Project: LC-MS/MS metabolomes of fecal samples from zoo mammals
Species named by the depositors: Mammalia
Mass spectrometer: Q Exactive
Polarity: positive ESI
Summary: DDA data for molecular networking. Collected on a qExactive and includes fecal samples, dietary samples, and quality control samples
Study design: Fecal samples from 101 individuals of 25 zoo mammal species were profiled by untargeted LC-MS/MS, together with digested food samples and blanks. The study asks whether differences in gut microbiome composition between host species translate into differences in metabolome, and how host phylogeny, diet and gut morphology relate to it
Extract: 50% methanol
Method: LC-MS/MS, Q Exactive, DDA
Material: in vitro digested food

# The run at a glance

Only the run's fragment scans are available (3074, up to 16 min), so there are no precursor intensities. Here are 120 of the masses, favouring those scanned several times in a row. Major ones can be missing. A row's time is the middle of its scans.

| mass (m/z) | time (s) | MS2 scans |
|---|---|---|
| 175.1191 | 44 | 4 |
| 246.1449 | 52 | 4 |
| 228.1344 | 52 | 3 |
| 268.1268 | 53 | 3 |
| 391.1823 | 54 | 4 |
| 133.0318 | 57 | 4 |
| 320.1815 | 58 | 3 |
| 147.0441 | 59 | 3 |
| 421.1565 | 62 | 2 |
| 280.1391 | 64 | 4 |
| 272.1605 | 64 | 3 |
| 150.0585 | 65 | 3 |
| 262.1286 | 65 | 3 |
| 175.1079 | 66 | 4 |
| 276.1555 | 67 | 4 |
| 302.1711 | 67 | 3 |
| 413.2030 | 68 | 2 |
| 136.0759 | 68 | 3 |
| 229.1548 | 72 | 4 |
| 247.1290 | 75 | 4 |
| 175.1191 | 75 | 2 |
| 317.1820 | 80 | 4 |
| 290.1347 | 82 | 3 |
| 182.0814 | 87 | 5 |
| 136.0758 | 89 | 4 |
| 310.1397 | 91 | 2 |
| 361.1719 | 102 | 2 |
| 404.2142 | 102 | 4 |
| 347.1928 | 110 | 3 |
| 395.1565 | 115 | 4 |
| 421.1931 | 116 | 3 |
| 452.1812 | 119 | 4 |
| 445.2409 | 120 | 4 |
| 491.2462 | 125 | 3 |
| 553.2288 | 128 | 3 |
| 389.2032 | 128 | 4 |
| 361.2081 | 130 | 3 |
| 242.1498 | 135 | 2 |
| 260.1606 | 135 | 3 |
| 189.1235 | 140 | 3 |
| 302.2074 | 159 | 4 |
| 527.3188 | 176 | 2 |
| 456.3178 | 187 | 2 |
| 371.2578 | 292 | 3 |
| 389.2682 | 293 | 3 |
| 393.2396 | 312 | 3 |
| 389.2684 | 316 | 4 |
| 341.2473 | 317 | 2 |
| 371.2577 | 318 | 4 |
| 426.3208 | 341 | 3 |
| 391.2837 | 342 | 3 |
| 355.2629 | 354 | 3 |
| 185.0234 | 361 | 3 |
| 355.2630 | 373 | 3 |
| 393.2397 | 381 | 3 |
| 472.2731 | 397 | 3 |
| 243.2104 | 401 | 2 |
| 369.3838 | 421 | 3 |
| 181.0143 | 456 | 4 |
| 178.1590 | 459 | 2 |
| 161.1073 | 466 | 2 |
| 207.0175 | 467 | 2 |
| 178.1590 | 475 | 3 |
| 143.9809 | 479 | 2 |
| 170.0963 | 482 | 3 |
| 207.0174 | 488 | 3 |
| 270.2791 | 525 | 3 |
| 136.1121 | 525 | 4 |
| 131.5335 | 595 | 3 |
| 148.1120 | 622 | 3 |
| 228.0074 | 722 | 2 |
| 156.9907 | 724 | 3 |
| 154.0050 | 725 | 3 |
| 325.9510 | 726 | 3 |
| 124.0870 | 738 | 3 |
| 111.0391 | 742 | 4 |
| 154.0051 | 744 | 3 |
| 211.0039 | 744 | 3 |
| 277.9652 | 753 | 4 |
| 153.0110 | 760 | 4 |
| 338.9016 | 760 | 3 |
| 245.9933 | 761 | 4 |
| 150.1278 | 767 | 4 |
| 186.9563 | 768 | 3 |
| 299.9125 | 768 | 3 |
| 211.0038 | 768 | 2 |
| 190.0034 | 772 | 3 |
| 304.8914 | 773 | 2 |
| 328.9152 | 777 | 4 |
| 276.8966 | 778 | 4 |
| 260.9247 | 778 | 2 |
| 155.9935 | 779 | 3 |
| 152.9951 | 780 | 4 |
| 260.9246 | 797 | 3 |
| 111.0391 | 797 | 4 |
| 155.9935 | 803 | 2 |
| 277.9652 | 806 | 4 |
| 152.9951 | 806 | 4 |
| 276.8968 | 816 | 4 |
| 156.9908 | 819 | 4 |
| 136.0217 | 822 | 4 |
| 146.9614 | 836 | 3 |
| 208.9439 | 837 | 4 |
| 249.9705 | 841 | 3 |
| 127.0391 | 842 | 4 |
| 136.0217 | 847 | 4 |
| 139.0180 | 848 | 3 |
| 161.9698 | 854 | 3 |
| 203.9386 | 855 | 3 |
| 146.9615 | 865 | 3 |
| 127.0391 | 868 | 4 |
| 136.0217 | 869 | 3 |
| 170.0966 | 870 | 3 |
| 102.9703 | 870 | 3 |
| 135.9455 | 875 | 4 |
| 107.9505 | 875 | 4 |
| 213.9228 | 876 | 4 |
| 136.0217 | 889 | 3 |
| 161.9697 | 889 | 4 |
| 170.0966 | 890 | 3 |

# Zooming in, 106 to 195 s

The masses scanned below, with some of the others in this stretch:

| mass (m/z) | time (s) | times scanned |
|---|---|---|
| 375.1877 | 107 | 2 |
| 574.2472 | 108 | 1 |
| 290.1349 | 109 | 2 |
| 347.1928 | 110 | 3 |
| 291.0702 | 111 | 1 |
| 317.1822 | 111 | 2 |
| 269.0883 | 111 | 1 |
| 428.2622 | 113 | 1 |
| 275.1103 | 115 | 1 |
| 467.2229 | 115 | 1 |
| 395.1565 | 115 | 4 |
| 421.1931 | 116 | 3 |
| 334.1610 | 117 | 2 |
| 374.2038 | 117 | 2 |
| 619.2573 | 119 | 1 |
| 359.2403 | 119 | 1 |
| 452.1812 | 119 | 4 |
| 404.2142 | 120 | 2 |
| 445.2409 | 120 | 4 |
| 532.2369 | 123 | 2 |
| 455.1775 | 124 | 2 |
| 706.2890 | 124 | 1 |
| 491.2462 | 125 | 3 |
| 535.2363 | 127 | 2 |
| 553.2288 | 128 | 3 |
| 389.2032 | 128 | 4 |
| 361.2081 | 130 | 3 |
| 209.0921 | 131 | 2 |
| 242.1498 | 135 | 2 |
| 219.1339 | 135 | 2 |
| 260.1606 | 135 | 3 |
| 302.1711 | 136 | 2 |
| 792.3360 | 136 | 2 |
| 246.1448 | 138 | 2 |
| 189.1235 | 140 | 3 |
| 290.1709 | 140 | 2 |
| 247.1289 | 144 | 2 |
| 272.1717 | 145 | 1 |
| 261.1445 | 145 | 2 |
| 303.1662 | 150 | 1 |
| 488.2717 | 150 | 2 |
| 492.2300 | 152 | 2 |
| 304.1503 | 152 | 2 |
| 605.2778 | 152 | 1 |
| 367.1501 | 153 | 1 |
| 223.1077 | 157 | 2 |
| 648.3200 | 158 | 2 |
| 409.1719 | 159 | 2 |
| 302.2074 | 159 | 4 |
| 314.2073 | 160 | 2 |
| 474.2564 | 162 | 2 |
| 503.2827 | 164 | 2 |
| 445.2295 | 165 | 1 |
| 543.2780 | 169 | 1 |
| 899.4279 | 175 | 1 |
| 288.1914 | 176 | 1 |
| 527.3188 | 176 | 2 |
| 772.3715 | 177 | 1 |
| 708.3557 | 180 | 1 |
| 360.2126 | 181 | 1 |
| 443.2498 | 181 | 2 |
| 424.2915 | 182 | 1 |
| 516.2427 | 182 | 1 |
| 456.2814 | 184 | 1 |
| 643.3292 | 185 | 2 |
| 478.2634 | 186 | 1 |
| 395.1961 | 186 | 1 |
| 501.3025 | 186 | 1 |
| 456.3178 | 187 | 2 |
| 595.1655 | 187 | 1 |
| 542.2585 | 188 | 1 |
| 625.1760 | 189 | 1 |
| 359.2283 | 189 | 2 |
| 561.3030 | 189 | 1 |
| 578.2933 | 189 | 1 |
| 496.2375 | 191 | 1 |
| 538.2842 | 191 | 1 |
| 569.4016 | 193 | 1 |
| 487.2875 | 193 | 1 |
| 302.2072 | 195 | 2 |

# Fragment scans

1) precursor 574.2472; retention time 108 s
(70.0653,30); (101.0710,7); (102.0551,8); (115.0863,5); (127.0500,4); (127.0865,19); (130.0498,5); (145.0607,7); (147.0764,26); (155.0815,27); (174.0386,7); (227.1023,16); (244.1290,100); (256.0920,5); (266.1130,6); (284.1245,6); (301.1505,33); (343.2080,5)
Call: C22H36N7O11+; most likely C22H35N7O11 as [M+H]+. No structure assigned. Likely class: Polypeptides.
Ranked candidates for C22H35N7O11 [M+H]+: NCC(=O)NC(CO)C(=O)NC(CCC(=O)O)C(=O)NCC(=O)N1CCCC1C(=O)NC(CCC(N)=O)C(=O)O (in silico): 0.10 | other: 0.90
Assigned peaks: 301.1505 C12H21N4O5+ | 266.1130 C12H16N3O4+ | 256.0920 C10H14N3O5+ | 244.1290 C10H18N3O4+ | 227.1023 C10H15N2O4+ | 155.0815 C7H11N2O2+ | 147.0764 C5H11N2O3+ | 145.0607 C5H9N2O3+ | 130.0498 C5H8NO3+ | 127.0865 C6H11N2O+ | 127.0500 C5H7N2O2+ | 115.0863 C5H11N2O+ | 102.0551 C4H8NO2+ | 101.0710 C4H9N2O+ | 70.0653 C4H8N+

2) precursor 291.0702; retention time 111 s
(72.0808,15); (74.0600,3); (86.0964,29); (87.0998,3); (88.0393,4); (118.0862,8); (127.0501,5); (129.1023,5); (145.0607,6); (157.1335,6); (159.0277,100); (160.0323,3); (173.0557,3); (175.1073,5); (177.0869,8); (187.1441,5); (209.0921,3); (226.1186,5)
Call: Tentative composition C10H12N4NaO5+.
Ranked candidates for C10H12N4O5 [M+Na]+: Inosine, O=c1nc[nH]c2c1ncn2C1OC(CO)C(O)C1O: 0.26 | other: 0.74
Assigned peaks: 159.0277 C5H4N4NaO+ (C5H8O4 lost) | 145.0607 C5H9N2O3+ (C5H3N2NaO2 lost) | 127.0501 C5H7N2O2+ (C5H5N2NaO3 lost) | 72.0808 C4H10N+

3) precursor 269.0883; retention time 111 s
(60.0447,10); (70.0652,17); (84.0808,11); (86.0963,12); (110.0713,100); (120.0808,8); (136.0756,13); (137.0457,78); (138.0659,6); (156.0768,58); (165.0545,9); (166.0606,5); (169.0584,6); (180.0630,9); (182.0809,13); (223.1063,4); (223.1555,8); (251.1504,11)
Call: [M+H]+ of C10H12N4O5; best candidate, uncertain: Inosine, O=c1nc[nH]c2c1ncn2C1OC(CO)C(O)C1O. Likely class: Purine nucleosides.
Ranked candidates for C10H12N4O5 [M+H]+: Inosine, O=c1nc[nH]c2c1ncn2C1OC(CO)C(O)C1O: 0.65 | Allopurinol riboside, OCC1OC(n2ncc3c(O)ncnc32)C(O)C1O: 0.04 | other: 0.31
Assigned peaks: 182.0809 C9H12NO3+ (CHN3O2 lost) | 166.0606 C7H8N3O2+ (C3H5NO3 lost) | 156.0768 C6H10N3O2+ (C4H3NO3 lost) | 138.0659 C6H8N3O+ (C4H5NO4 lost) | 137.0457 C5H5N4O+ (C5H8O4 lost) | 136.0756 C8H10NO+ (C2H3N3O4 lost) | 120.0808 C8H10N+ (C2H3N3O5 lost) | 110.0713 C5H8N3+ (C5H5NO5 lost) | 84.0808 C5H10N+ (C5H3N3O5 lost) | 70.0652 C4H8N+ (C6H5N3O5 lost) | 60.0447 C2H6NO+

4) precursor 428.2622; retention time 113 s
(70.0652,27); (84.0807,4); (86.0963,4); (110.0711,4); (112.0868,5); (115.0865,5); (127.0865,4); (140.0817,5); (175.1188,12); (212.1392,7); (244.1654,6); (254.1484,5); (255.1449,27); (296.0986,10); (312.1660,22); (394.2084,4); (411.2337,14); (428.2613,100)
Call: C18H34N7O5+; most likely C18H33N7O5 as [M+H]+. No structure assigned.
Assigned peaks: 428.2613 precursor | 411.2337 C18H31N6O5+ (NH3 lost) | 312.1660 C13H22N5O4+ (C5H12N2O lost) | 255.1449 C11H19N4O3+ (C7H15N3O2 lost) | 254.1484 C10H18N6O2+• | 244.1654 C11H22N3O3+ (C7H12N4O2 lost) | 212.1392 C10H18N3O2+ | 175.1188 C6H15N4O2+ | 140.0817 C6H10N3O+ | 127.0865 C6H11N2O+ | 115.0865 C5H11N2O+ | 112.0868 C5H10N3+ | 110.0711 C5H8N3+ | 86.0963 C5H12N+ | 84.0807 C5H10N+ | 70.0652 C4H8N+

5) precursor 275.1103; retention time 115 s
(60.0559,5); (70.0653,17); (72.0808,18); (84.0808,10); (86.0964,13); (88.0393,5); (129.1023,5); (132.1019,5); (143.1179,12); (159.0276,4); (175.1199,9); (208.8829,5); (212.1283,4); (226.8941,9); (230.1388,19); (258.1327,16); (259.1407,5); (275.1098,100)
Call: By mass alone: 143.1179 C7H15N2O+, 132.1019 C6H14NO2+, 129.1023 C6H13N2O+, 88.0393 C3H6NO2+, 86.0964 C5H12N+, 84.0808 C5H10N+, 72.0808 C4H10N+, 70.0653 C4H8N+.

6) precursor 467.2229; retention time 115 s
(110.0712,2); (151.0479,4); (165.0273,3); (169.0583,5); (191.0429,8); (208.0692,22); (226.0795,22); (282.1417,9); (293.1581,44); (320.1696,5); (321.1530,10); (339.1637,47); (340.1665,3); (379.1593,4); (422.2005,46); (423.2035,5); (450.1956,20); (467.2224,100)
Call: C18H32N6NaO7+; most likely C18H32N6O7 as [M+Na]+. No structure assigned.
Assigned peaks: 467.2224 precursor | 450.1956 C18H29N5NaO7+ (NH3 lost) | 422.2005 C17H29N5NaO6+ (CH3NO lost) | 379.1593 C15H24N4NaO6+ (C3H8N2O lost) | 339.1637 C13H24N4NaO5+ (C5H8N2O2 lost) | 321.1530 C13H22N4NaO4+ (C5H10N2O3 lost) | 293.1581 C12H22N4NaO3+ (C6H10N2O4 lost) | 226.0795 C7H13N3NaO4+ | 208.0692 C7H11N3NaO3+ | 191.0429 C7H8N2NaO3+ | 169.0583 C5H10N2NaO3+ | 165.0273 C5H6N2NaO3+ | 151.0479 C5H8N2NaO2+

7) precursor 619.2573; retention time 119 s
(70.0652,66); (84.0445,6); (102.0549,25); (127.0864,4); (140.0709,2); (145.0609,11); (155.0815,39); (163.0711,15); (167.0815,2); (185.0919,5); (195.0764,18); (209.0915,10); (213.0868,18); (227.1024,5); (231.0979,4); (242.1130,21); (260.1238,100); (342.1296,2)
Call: Composition C24H39N6O13+; not identified further.
Assigned peaks: 260.1238 C10H18N3O5+ | 242.1130 C10H16N3O4+ | 227.1024 C10H15N2O4+ | 213.0868 C9H13N2O4+ | 209.0915 C10H13N2O3+ | 195.0764 C9H11N2O3+ | 185.0919 C8H13N2O3+ | 163.0711 C5H11N2O4+ | 155.0815 C7H11N2O2+ | 145.0609 C5H9N2O3+ | 127.0864 C6H11N2O+ | 102.0549 C4H8NO2+ | 84.0445 C4H6NO+ | 70.0652 C4H8N+

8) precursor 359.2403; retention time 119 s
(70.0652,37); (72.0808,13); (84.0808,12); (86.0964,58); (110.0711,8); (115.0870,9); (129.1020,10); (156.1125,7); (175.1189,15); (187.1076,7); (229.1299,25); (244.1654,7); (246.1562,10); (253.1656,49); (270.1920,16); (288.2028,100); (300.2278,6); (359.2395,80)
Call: C15H31N6O4+; most likely C15H30N6O4 as [M+H]+. No structure assigned.
Assigned peaks: 359.2395 precursor | 288.2028 C12H26N5O3+ (C3H5NO lost) | 270.1920 C12H24N5O2+ (C3H7NO2 lost) | 253.1656 C12H21N4O2+ (C3H10N2O2 lost) | 246.1562 C9H20N5O3+ (C6H11NO lost) | 244.1654 C11H22N3O3+ (C4H9N3O lost) | 229.1299 C9H17N4O3+ (C6H14N2O lost) | 187.1076 C8H15N2O3+ (C7H16N4O lost) | 175.1189 C6H15N4O2+ (C9H16N2O2 lost) | 156.1125 C7H14N3O+ | 129.1020 C6H13N2O+ | 115.0870 C5H11N2O+ | 110.0711 C5H8N3+ | 86.0964 C5H12N+ | 84.0808 C5H10N+ | 72.0808 C4H10N+ | 70.0652 C4H8N+

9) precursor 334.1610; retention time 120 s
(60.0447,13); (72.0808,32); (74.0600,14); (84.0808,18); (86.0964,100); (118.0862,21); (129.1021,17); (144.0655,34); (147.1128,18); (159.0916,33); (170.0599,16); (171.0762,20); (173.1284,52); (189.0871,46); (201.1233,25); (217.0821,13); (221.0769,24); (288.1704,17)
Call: C13H24N3O7+; most likely C13H23N3O7 as [M+H]+. No structure assigned.
Ranked candidates for C13H23N3O7 [M+H]+: Asp-Thr-Val, CC(C)C(NC(=O)C(NC(=O)C(N)CC(=O)O)C(C)O)C(=O)O: 0.07 | Thr-Asp-Val, CC(C)C(NC(=O)C(CC(=O)O)NC(=O)C(N)C(C)O)C(=O)O: 0.05 | Ser-Glu-Val, CC(C)C(NC(=O)C(CCC(=O)O)NC(=O)C(N)CO)C(=O)O: 0.04 | other: 0.84
Assigned peaks: 221.0769 C7H13N2O6+ (C6H11NO lost) | 217.0821 C8H13N2O5+ (C5H11NO2 lost) | 201.1233 C9H17N2O3+ (C4H7NO4 lost) | 189.0871 C7H13N2O4+ (C6H11NO3 lost) | 173.1284 C8H17N2O2+ (C5H7NO5 lost) | 171.0762 C7H11N2O3+ (C6H13NO4 lost) | 170.0599 C11H8NO+ | 159.0916 C10H11N2+ | 147.1128 C6H15N2O2+ (C7H9NO5 lost) | 144.0655 C6H10NO3+ (C7H14N2O4 lost) | 129.1021 C6H13N2O+ | 118.0862 C5H12NO2+ | 86.0964 C5H12N+ | 84.0808 C5H10N+ | 74.0600 C3H8NO+ | 72.0808 C4H10N+ | 60.0447 C2H6NO+

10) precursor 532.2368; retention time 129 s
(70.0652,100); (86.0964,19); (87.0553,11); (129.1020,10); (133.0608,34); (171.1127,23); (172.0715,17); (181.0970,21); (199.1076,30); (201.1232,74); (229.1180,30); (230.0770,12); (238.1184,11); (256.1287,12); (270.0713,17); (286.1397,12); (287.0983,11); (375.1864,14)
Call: C20H34N7O10+; most likely C20H33N7O10 as [M+H]+. No structure assigned. Likely class: Polypeptides.
Ranked candidates for C20H33N7O10 [M+H]+: CC(C)CC(NC(=O)C(N)CC(=O)O)C(=O)NCC(=O)NC(CC(N)=O)C(=O)NC(CC(N)=O)C(=O)O (in silico): 0.15 | other: 0.85
Assigned peaks: 375.1864 C15H27N4O7+ (C5H7N3O3 lost) | 286.1397 C12H20N3O5+ | 270.0713 C10H12N3O6+ | 256.1287 C11H18N3O4+ | 238.1184 C11H16N3O3+ | 230.0770 C8H12N3O5+ | 229.1180 C10H17N2O4+ | 201.1232 C9H17N2O3+ | 199.1076 C9H15N2O3+ | 181.0970 C9H13N2O2+ | 172.0715 C6H10N3O3+ | 171.1127 C8H15N2O2+ | 133.0608 C4H9N2O3+ | 129.1020 C6H13N2O+ | 87.0553 C3H7N2O+ | 86.0964 C5H12N+ | 70.0652 C4H8N+

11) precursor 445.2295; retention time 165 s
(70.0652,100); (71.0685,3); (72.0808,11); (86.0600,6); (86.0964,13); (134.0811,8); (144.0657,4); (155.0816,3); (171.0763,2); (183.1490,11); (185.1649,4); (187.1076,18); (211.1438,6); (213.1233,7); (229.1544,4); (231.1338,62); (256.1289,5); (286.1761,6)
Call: Tentative composition C19H33N4O8+.
Assigned peaks: 286.1761 C13H24N3O4+ (C6H9NO4 lost) | 256.1289 C11H18N3O4+ (C8H15NO4 lost) | 231.1338 C10H19N2O4+ | 229.1544 C11H21N2O3+ | 213.1233 C10H17N2O3+ | 211.1438 C11H19N2O2+ | 187.1076 C8H15N2O3+ | 185.1649 C10H21N2O+ | 183.1490 C10H19N2O+ | 134.0811 C5H12NO3+ | 86.0964 C5H12N+ | 86.0600 C4H8NO+ | 72.0808 C4H10N+ | 70.0652 C4H8N+

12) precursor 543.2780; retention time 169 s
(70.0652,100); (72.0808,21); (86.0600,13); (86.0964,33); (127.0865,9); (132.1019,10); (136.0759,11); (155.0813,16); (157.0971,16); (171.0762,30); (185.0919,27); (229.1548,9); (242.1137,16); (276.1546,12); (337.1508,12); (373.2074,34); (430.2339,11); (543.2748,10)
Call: Tentative composition C23H39N6O9+. Another ion of the same compound would help confirm this.
Assigned peaks: 543.2748 precursor | 373.2074 C16H29N4O6+ (C7H10N2O3 lost) | 337.1508 C15H21N4O5+ | 276.1546 C11H22N3O5+ | 242.1137 C10H16N3O4+ | 229.1548 C11H21N2O3+ | 185.0919 C8H13N2O3+ | 171.0762 C7H11N2O3+ | 157.0971 C7H13N2O2+ | 155.0813 C7H11N2O2+ | 136.0759 C8H10NO+ | 132.1019 C6H14NO2+ | 127.0865 C6H11N2O+ | 86.0964 C5H12N+ | 86.0600 C4H8NO+ | 72.0808 C4H10N+ | 70.0652 C4H8N+

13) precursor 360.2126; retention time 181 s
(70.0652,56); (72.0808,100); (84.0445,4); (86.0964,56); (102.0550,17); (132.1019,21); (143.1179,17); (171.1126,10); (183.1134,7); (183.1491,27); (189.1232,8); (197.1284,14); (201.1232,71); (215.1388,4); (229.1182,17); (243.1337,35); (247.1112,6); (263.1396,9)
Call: C16H30N3O6+; most likely C16H29N3O6 as [M+H]+. No structure assigned.
Ranked candidates for C16H29N3O6 [M+H]+: Val-Glu-Leu, CC(C)CC(NC(=O)C(CCC(=O)O)NC(=O)C(N)C(C)C)C(=O)O: 0.06 | Glu-Val-Leu, CC(C)CC(NC(=O)C(NC(=O)C(N)CCC(=O)O)C(C)C)C(=O)O: 0.04 | other: 0.90
Assigned peaks: 263.1396 C14H19N2O3+ | 243.1337 C11H19N2O4+ (C5H11NO2 lost) | 229.1182 C10H17N2O4+ (C6H13NO2 lost) | 215.1388 C10H19N2O3+ (C6H11NO3 lost) | 201.1232 C9H17N2O3+ (C7H13NO3 lost) | 197.1284 C10H17N2O2+ (C6H13NO4 lost) | 189.1232 C8H17N2O3+ (C8H13NO3 lost) | 183.1491 C10H19N2O+ (C6H11NO5 lost) | 183.1134 C9H15N2O2+ (C7H15NO4 lost) | 171.1126 C8H15N2O2+ (C8H15NO4 lost) | 143.1179 C7H15N2O+ | 132.1019 C6H14NO2+ | 102.0550 C4H8NO2+ | 86.0964 C5H12N+ | 72.0808 C4H10N+ | 70.0652 C4H8N+

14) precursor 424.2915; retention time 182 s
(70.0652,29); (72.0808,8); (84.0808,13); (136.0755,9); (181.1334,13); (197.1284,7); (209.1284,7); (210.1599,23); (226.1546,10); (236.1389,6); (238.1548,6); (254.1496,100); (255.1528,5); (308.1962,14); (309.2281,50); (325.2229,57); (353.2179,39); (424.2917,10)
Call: Tentative composition C21H38N5O4+.
Assigned peaks: 424.2917 precursor | 353.2179 C17H29N4O4+ (C4H9N lost) | 325.2229 C16H29N4O3+ (C5H9NO lost) | 309.2281 C16H29N4O2+ (C5H9NO2 lost) | 308.1962 C16H26N3O3+ (C5H12N2O lost) | 254.1496 C12H20N3O3+ (C9H18N2O lost) | 238.1548 C12H20N3O2+ (C9H18N2O2 lost) | 236.1389 C12H18N3O2+ (C9H20N2O2 lost) | 226.1546 C11H20N3O2+ (C10H18N2O2 lost) | 210.1599 C11H20N3O+ | 209.1284 C11H17N2O2+ | 197.1284 C10H17N2O2+ | 181.1334 C10H17N2O+ | 136.0755 C8H10NO+ | 84.0808 C5H10N+ | 72.0808 C4H10N+ | 70.0652 C4H8N+

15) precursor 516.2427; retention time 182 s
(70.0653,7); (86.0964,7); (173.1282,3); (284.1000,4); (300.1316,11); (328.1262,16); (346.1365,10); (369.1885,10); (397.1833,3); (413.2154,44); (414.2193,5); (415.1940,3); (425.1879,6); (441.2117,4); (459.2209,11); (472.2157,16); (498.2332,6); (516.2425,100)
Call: C23H35N5NaO7+; most likely C23H35N5O7 as [M+Na]+. No structure assigned. Likely class: Polypeptides.
Assigned peaks: 516.2425 precursor | 498.2332 C23H33N5NaO6+ (H2O lost) | 472.2157 C21H31N5NaO6+ (C2H4O lost) | 459.2209 C21H32N4NaO6+ (C2H3NO lost) | 441.2117 C21H30N4NaO5+ (C2H5NO2 lost) | 425.1879 C16H28N5NaO7+• | 415.1940 C19H28N4NaO5+ (C4H7NO2 lost) | 413.2154 C20H30N4NaO4+ (C3H5NO3 lost) | 397.1833 C19H26N4NaO4+ (C4H9NO3 lost) | 300.1316 C14H19N3NaO3+ | 284.1000 C13H15N3NaO3+ | 173.1282 C8H17N2O2+ | 86.0964 C5H12N+ | 70.0653 C4H8N+

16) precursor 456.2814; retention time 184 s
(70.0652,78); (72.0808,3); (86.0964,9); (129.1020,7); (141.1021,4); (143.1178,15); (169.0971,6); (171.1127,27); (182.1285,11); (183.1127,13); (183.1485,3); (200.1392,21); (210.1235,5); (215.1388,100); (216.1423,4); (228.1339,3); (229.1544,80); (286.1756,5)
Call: Tentatively CC(N)C(=O)NC(C)C(=O)N1CCCC1C(=O)NC(C(=O)NC(C(=O)O)C(C)C)C(C)C or a related isomer (C21H37N5O6, [M+H]+).
Assigned peaks: 286.1756 C13H24N3O4+ (C8H14N2O2 lost) | 229.1544 C11H21N2O3+ | 215.1388 C10H19N2O3+ | 210.1235 C10H16N3O2+ | 200.1392 C9H18N3O2+ | 183.1127 C9H15N2O2+ | 182.1285 C9H16N3O+ | 171.1127 C8H15N2O2+ | 169.0971 C8H13N2O2+ | 143.1178 C7H15N2O+ | 129.1020 C6H13N2O+ | 86.0964 C5H12N+ | 70.0652 C4H8N+

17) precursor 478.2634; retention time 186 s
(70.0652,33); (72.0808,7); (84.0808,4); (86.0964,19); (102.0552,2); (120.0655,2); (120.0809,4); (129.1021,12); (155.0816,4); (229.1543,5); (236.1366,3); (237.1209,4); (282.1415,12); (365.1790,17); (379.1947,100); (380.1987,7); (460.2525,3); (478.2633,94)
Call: Elutes with scan 16, and the two masses fit one molecule, C21H37N5O6, as [M+H]+ there and [M+Na]+ here. So this ion is probably C21H37N5NaO6+.
Assigned peaks: 478.2633 precursor | 379.1947 C16H28N4NaO5+ (C5H9NO lost) | 365.1790 C15H26N4NaO5+ (C6H11NO lost) | 237.1209 C10H18N2NaO3+ | 229.1543 C11H21N2O3+ | 129.1021 C6H13N2O+ | 120.0809 C8H10N+ | 86.0964 C5H12N+ | 72.0808 C4H10N+ | 70.0652 C4H8N+

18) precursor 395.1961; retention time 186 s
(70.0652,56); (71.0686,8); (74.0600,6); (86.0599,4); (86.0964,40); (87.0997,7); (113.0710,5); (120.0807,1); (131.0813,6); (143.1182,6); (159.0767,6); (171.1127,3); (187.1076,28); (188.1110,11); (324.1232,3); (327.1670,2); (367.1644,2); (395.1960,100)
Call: Tentative composition C23H27N2O4+.
Assigned peaks: 395.1960 precursor | 324.1232 C19H18NO4+ (C4H9N lost) | 187.1076 C8H15N2O3+ | 171.1127 C8H15N2O2+ | 159.0767 C6H11N2O3+ | 143.1182 C7H15N2O+ | 131.0813 C5H11N2O2+ | 113.0710 C5H9N2O+ | 86.0964 C5H12N+ | 86.0599 C4H8NO+ | 74.0600 C3H8NO+ | 70.0652 C4H8N+

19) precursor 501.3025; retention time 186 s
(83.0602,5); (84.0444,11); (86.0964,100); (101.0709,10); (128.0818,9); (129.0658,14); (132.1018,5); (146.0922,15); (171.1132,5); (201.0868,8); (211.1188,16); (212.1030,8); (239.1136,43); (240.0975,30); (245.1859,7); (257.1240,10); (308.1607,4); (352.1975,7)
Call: C22H41N6O7+; most likely C22H40N6O7 as [M+H]+. No structure assigned.
Assigned peaks: 352.1975 C16H26N5O4+ (C6H15NO3 lost) | 308.1607 C15H22N3O4+ (C7H19N3O3 lost) | 257.1240 C10H17N4O4+ | 245.1859 C12H25N2O3+ | 240.0975 C10H14N3O4+ | 239.1136 C10H15N4O3+ | 212.1030 C9H14N3O3+ | 211.1188 C9H15N4O2+ | 201.0868 C8H13N2O4+ | 171.1132 C8H15N2O2+ | 146.0922 C5H12N3O2+ | 132.1018 C6H14NO2+ | 129.0658 C5H9N2O2+ | 128.0818 C5H10N3O+ | 101.0709 C4H9N2O+ | 86.0964 C5H12N+ | 84.0444 C4H6NO+ | 83.0602 C4H7N2+

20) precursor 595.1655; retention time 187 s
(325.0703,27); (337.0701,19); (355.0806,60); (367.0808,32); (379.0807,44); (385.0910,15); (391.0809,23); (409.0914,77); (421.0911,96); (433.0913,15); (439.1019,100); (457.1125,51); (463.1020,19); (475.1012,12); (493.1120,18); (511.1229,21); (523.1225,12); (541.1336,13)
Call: Composition C27H31O15+; not identified further. Some main peaks are unassigned, so the spectrum may be mixed.

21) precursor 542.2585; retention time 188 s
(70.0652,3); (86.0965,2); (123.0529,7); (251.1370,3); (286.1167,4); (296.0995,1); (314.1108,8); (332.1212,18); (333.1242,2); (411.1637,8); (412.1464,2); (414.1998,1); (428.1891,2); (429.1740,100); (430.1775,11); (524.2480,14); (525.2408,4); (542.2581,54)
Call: C25H37N5NaO7+; most likely C25H37N5O7 as [M+Na]+. No structure assigned.
Ranked candidates for C25H37N5O7 [M+Na]+: CCC(C)C(NC(=O)C1CCCN1C(=O)C(Cc1ccc(O)cc1)NC(=O)C(N)CCC(N)=O)C(=O)O (in silico): 0.07 | CC(C)CC(NC(=O)C1CCCN1C(=O)C(Cc1ccc(O)cc1)NC(=O)C(N)CCC(N)=O)C(=O)O (in silico): 0.03 | other: 0.90
Assigned peaks: 542.2581 precursor | 524.2480 C25H35N5NaO6+ (H2O lost) | 429.1740 C19H26N4NaO6+ (C6H11NO lost) | 411.1637 C19H24N4NaO5+ (C6H13NO2 lost) | 314.1108 C14H17N3NaO4+ | 286.1167 C13H17N3NaO3+ | 123.0529 C4H8N2NaO+

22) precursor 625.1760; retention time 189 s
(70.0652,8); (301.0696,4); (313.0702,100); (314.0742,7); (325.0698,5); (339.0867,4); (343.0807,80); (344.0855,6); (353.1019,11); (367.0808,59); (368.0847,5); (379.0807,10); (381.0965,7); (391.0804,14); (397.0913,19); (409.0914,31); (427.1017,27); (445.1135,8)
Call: Composition C28H33O16+; not identified further.
Assigned peaks: 445.1135 C22H21O10+ (C6H12O6 lost) | 427.1017 C22H19O9+ (C6H14O7 lost) | 397.0913 C21H17O8+ | 381.0965 C21H17O7+ | 367.0808 C20H15O7+ | 353.1019 C20H17O6+ | 343.0807 C18H15O7+ | 325.0698 C18H13O6+ | 313.0702 C17H13O6+ | 301.0696 C16H13O6+

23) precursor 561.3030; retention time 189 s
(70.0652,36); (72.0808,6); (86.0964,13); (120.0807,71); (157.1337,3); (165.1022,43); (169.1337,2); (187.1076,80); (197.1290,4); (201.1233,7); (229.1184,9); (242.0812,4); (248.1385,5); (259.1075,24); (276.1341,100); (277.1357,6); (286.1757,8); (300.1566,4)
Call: Composition C27H41N6O7+; not identified further.
Assigned peaks: 286.1757 C13H24N3O4+ | 276.1341 C14H18N3O3+ | 259.1075 C14H15N2O3+ | 248.1385 C13H18N3O2+ | 229.1184 C10H17N2O4+ | 201.1233 C9H17N2O3+ | 197.1290 C10H17N2O2+ | 187.1076 C8H15N2O3+ | 165.1022 C9H13N2O+ | 120.0807 C8H10N+ | 86.0964 C5H12N+ | 72.0808 C4H10N+ | 70.0652 C4H8N+

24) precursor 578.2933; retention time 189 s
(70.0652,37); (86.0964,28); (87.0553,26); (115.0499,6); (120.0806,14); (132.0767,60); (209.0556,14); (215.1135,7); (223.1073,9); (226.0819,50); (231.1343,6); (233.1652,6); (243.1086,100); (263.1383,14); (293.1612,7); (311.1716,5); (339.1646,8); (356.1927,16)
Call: C26H40N7O8+; most likely C26H39N7O8 as [M+H]+. No structure assigned.
Ranked candidates for C26H39N7O8 [M+H]+: CC(C)CC(NC(=O)C(CCC(N)=O)NC(=O)C(N)CC(N)=O)C(=O)NC(Cc1ccccc1)C(=O)NCC(=O)O (in silico): 0.13 | other: 0.87
Assigned peaks: 356.1927 C15H26N5O5+ | 311.1716 C14H23N4O4+ | 293.1612 C14H21N4O3+ | 263.1383 C14H19N2O3+ | 243.1086 C9H15N4O4+ | 233.1652 C14H21N2O+ | 226.0819 C9H12N3O4+ | 223.1073 C11H15N2O3+ | 215.1135 C8H15N4O3+ | 209.0556 C9H9N2O4+ | 132.0767 C4H10N3O2+ | 120.0806 C8H10N+ | 115.0499 C4H7N2O2+ | 87.0553 C3H7N2O+ | 86.0964 C5H12N+ | 70.0652 C4H8N+

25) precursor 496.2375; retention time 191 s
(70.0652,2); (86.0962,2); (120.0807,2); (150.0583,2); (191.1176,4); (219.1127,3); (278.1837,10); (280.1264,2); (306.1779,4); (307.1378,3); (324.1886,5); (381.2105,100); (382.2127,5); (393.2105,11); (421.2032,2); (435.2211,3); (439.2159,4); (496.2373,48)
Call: C20H35N5NaO8+; most likely C20H35N5O8 as [M+Na]+. No structure assigned. Likely class: Polypeptides.
Assigned peaks: 496.2373 precursor | 393.2105 C17H30N4NaO5+ (C3H5NO3 lost) | 381.2105 C16H30N4NaO5+ (C4H5NO3 lost) | 278.1837 C13H25N3NaO2+ | 191.1176 C11H15N2O+

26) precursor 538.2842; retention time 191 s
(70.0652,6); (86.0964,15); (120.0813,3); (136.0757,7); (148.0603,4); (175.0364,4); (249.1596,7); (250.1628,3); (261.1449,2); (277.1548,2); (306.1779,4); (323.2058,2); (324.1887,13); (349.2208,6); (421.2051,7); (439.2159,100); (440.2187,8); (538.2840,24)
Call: C23H41N5NaO8+; most likely C23H41N5O8 as [M+Na]+. No structure assigned.
Assigned peaks: 538.2840 precursor | 439.2159 C18H32N4NaO7+ (C5H9NO lost) | 421.2051 C18H30N4NaO6+ (C5H11NO2 lost) | 249.1596 C14H21N2O2+ | 175.0364 C8H8NaO3+ | 136.0757 C8H10NO+ | 86.0964 C5H12N+ | 70.0652 C4H8N+

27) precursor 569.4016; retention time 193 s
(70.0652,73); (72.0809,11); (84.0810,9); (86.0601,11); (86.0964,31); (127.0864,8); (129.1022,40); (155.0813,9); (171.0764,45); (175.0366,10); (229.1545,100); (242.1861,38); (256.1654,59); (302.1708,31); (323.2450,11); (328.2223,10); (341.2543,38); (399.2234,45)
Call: C28H53N6O6+; most likely C28H52N6O6 as [M+H]+. No structure assigned.
Assigned peaks: 399.2234 C18H31N4O6+ (C10H22N2 lost) | 341.2543 C17H33N4O3+ | 328.2223 C16H30N3O4+ | 323.2450 C17H31N4O2+ | 302.1708 C13H24N3O5+ | 256.1654 C12H22N3O3+ | 242.1861 C12H24N3O2+ | 229.1545 C11H21N2O3+ | 171.0764 C7H11N2O3+ | 155.0813 C7H11N2O2+ | 129.1022 C6H13N2O+ | 127.0864 C6H11N2O+ | 86.0964 C5H12N+ | 86.0601 C4H8NO+ | 84.0810 C5H10N+ | 72.0809 C4H10N+ | 70.0652 C4H8N+

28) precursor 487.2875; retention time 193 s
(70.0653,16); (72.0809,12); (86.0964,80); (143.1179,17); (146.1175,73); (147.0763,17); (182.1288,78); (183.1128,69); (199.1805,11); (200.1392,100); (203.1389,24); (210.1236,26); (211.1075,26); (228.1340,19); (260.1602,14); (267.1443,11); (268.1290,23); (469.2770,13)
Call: C21H39N6O7+; most likely C21H38N6O7 as [M+H]+. No structure assigned.
Assigned peaks: 469.2770 C21H37N6O6+ (H2O lost) | 268.1290 C12H18N3O4+ | 260.1602 C11H22N3O4+ | 228.1340 C10H18N3O3+ | 211.1075 C10H15N2O3+ | 210.1236 C10H16N3O2+ | 203.1389 C9H19N2O3+ | 200.1392 C9H18N3O2+ | 199.1805 C11H23N2O+ | 183.1128 C9H15N2O2+ | 182.1288 C9H16N3O+ | 147.0763 C5H11N2O3+ | 146.1175 C7H16NO2+ | 143.1179 C7H15N2O+ | 86.0964 C5H12N+ | 72.0809 C4H10N+ | 70.0653 C4H8N+

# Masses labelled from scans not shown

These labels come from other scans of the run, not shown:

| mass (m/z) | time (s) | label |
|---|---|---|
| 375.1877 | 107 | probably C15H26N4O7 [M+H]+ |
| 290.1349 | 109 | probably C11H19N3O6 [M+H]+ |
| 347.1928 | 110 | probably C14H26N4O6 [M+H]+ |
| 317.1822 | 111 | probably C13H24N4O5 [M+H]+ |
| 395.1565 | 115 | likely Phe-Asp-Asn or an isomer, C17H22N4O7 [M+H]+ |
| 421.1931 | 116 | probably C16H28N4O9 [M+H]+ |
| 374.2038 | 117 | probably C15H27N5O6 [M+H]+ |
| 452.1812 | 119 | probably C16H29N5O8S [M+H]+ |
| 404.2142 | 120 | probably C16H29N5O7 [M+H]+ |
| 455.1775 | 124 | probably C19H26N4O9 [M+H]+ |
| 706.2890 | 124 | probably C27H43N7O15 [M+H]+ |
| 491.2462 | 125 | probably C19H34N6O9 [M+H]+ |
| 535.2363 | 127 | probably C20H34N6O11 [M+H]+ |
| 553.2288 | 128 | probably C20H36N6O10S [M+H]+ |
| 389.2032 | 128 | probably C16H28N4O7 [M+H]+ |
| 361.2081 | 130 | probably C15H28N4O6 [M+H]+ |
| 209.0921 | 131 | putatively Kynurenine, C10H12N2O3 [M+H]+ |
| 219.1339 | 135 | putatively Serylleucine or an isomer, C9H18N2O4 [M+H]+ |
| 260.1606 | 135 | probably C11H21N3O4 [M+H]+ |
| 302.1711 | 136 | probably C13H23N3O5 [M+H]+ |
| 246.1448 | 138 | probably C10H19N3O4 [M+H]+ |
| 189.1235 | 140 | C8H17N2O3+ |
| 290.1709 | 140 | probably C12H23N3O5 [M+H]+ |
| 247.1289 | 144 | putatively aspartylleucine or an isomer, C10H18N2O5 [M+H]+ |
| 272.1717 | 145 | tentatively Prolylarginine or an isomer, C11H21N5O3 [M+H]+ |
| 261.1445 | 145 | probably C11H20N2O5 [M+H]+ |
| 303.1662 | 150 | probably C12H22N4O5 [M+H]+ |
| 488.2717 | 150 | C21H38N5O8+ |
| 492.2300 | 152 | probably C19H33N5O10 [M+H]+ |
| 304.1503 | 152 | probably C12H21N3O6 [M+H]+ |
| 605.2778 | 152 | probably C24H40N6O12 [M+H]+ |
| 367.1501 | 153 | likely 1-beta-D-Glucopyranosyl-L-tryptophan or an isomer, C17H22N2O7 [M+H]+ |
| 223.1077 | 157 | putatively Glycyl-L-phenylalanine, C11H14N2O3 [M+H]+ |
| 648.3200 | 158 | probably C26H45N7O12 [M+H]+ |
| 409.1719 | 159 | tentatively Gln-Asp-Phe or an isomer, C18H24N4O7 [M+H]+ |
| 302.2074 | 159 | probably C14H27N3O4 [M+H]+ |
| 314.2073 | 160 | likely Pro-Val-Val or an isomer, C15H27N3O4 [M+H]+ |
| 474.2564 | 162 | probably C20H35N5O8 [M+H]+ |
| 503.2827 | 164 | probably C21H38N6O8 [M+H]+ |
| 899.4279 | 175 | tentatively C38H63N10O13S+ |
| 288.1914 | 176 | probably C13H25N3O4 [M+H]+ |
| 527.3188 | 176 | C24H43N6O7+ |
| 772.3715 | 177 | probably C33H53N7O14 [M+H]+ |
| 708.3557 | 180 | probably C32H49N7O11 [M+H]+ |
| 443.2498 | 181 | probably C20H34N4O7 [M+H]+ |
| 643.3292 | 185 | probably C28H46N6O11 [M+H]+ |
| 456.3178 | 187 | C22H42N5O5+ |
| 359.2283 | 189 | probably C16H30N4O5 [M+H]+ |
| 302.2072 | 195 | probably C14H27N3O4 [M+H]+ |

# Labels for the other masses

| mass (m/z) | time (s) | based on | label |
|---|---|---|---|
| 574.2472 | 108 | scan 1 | probably C22H35N7O11 [M+H]+ |
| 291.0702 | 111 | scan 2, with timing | probably [M+Na]+ of the molecule that gives 269.0883 (tentatively Inosine) |
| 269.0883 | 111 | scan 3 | tentatively Inosine, C10H12N4O5 [M+H]+ |
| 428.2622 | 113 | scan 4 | probably C18H33N7O5 [M+H]+ |
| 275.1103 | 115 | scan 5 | unknown |
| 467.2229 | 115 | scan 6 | probably C18H32N6O7 [M+Na]+ |
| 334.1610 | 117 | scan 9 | probably C13H23N3O7 [M+H]+ |
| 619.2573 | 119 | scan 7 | C24H39N6O13+ |
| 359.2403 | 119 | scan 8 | probably C15H30N6O4 [M+H]+ |
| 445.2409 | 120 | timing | probably [M+H]+ of the molecule that gives 467.2229 (C18H32N6O7) |
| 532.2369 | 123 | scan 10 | probably C20H33N7O10 [M+H]+ |
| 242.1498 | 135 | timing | probably [M+H-H2O]+ of the molecule that gives 260.1606 (C11H21N3O4) |
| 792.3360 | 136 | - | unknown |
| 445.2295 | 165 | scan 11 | tentatively C19H33N4O8+ |
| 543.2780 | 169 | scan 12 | tentatively C23H39N6O9+ |
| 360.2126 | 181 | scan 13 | probably C16H29N3O6 [M+H]+ |
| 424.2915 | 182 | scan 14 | tentatively C21H38N5O4+ |
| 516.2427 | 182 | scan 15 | probably C23H35N5O7 [M+Na]+ |
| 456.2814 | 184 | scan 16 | tentatively CC(N)C(=O)NC(C)C(=O)N1CCCC1C(=O)NC(C(=O)NC(C(=O)O)C(C)C)C(C)C or an isomer, C21H37N5O6 [M+H]+ |
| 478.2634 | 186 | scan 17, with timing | probably [M+Na]+ of the molecule that gives 456.2814 (C21H37N5O6) |
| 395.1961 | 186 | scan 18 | tentatively C23H27N2O4+ |
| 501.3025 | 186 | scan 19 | probably C22H40N6O7 [M+H]+ |
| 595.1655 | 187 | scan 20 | probably C27H31O15+ (the spectrum may be mixed) |
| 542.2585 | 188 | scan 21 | probably C25H37N5O7 [M+Na]+ |
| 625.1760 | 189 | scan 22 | C28H33O16+ |
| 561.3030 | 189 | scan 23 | C27H41N6O7+ |
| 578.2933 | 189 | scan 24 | probably C26H39N7O8 [M+H]+ |
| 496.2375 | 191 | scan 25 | probably C20H35N5O8 [M+Na]+ |
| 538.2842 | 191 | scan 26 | probably C23H41N5O8 [M+Na]+ |
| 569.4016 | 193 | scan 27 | probably C28H52N6O6 [M+H]+ |
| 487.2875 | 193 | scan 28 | probably C21H38N6O7 [M+H]+ |

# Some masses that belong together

- At 111 s, 2 masses probably come from one molecule, tentatively Inosine (C10H12N4O5): 269.0883 [M+H]+ and 291.0702 [M+Na]+.
- At 115 s, 2 masses probably come from one molecule, C18H32N6O7: 467.2229 [M+Na]+ and 445.2409 [M+H]+.
- At 135 s, 2 masses probably come from one molecule, C11H21N3O4: 260.1606 [M+H]+ and 242.1498 [M+H-H2O]+.
- At 184 s, 2 masses probably come from one molecule, tentatively CC(N)C(=O)NC(C)C(=O)N1CCCC1C(=O)NC(C(=O)NC(C(=O)O)C(C)C)C(C)C or an isomer (C21H37N5O6): 456.2814 [M+H]+ and 478.2634 [M+Na]+.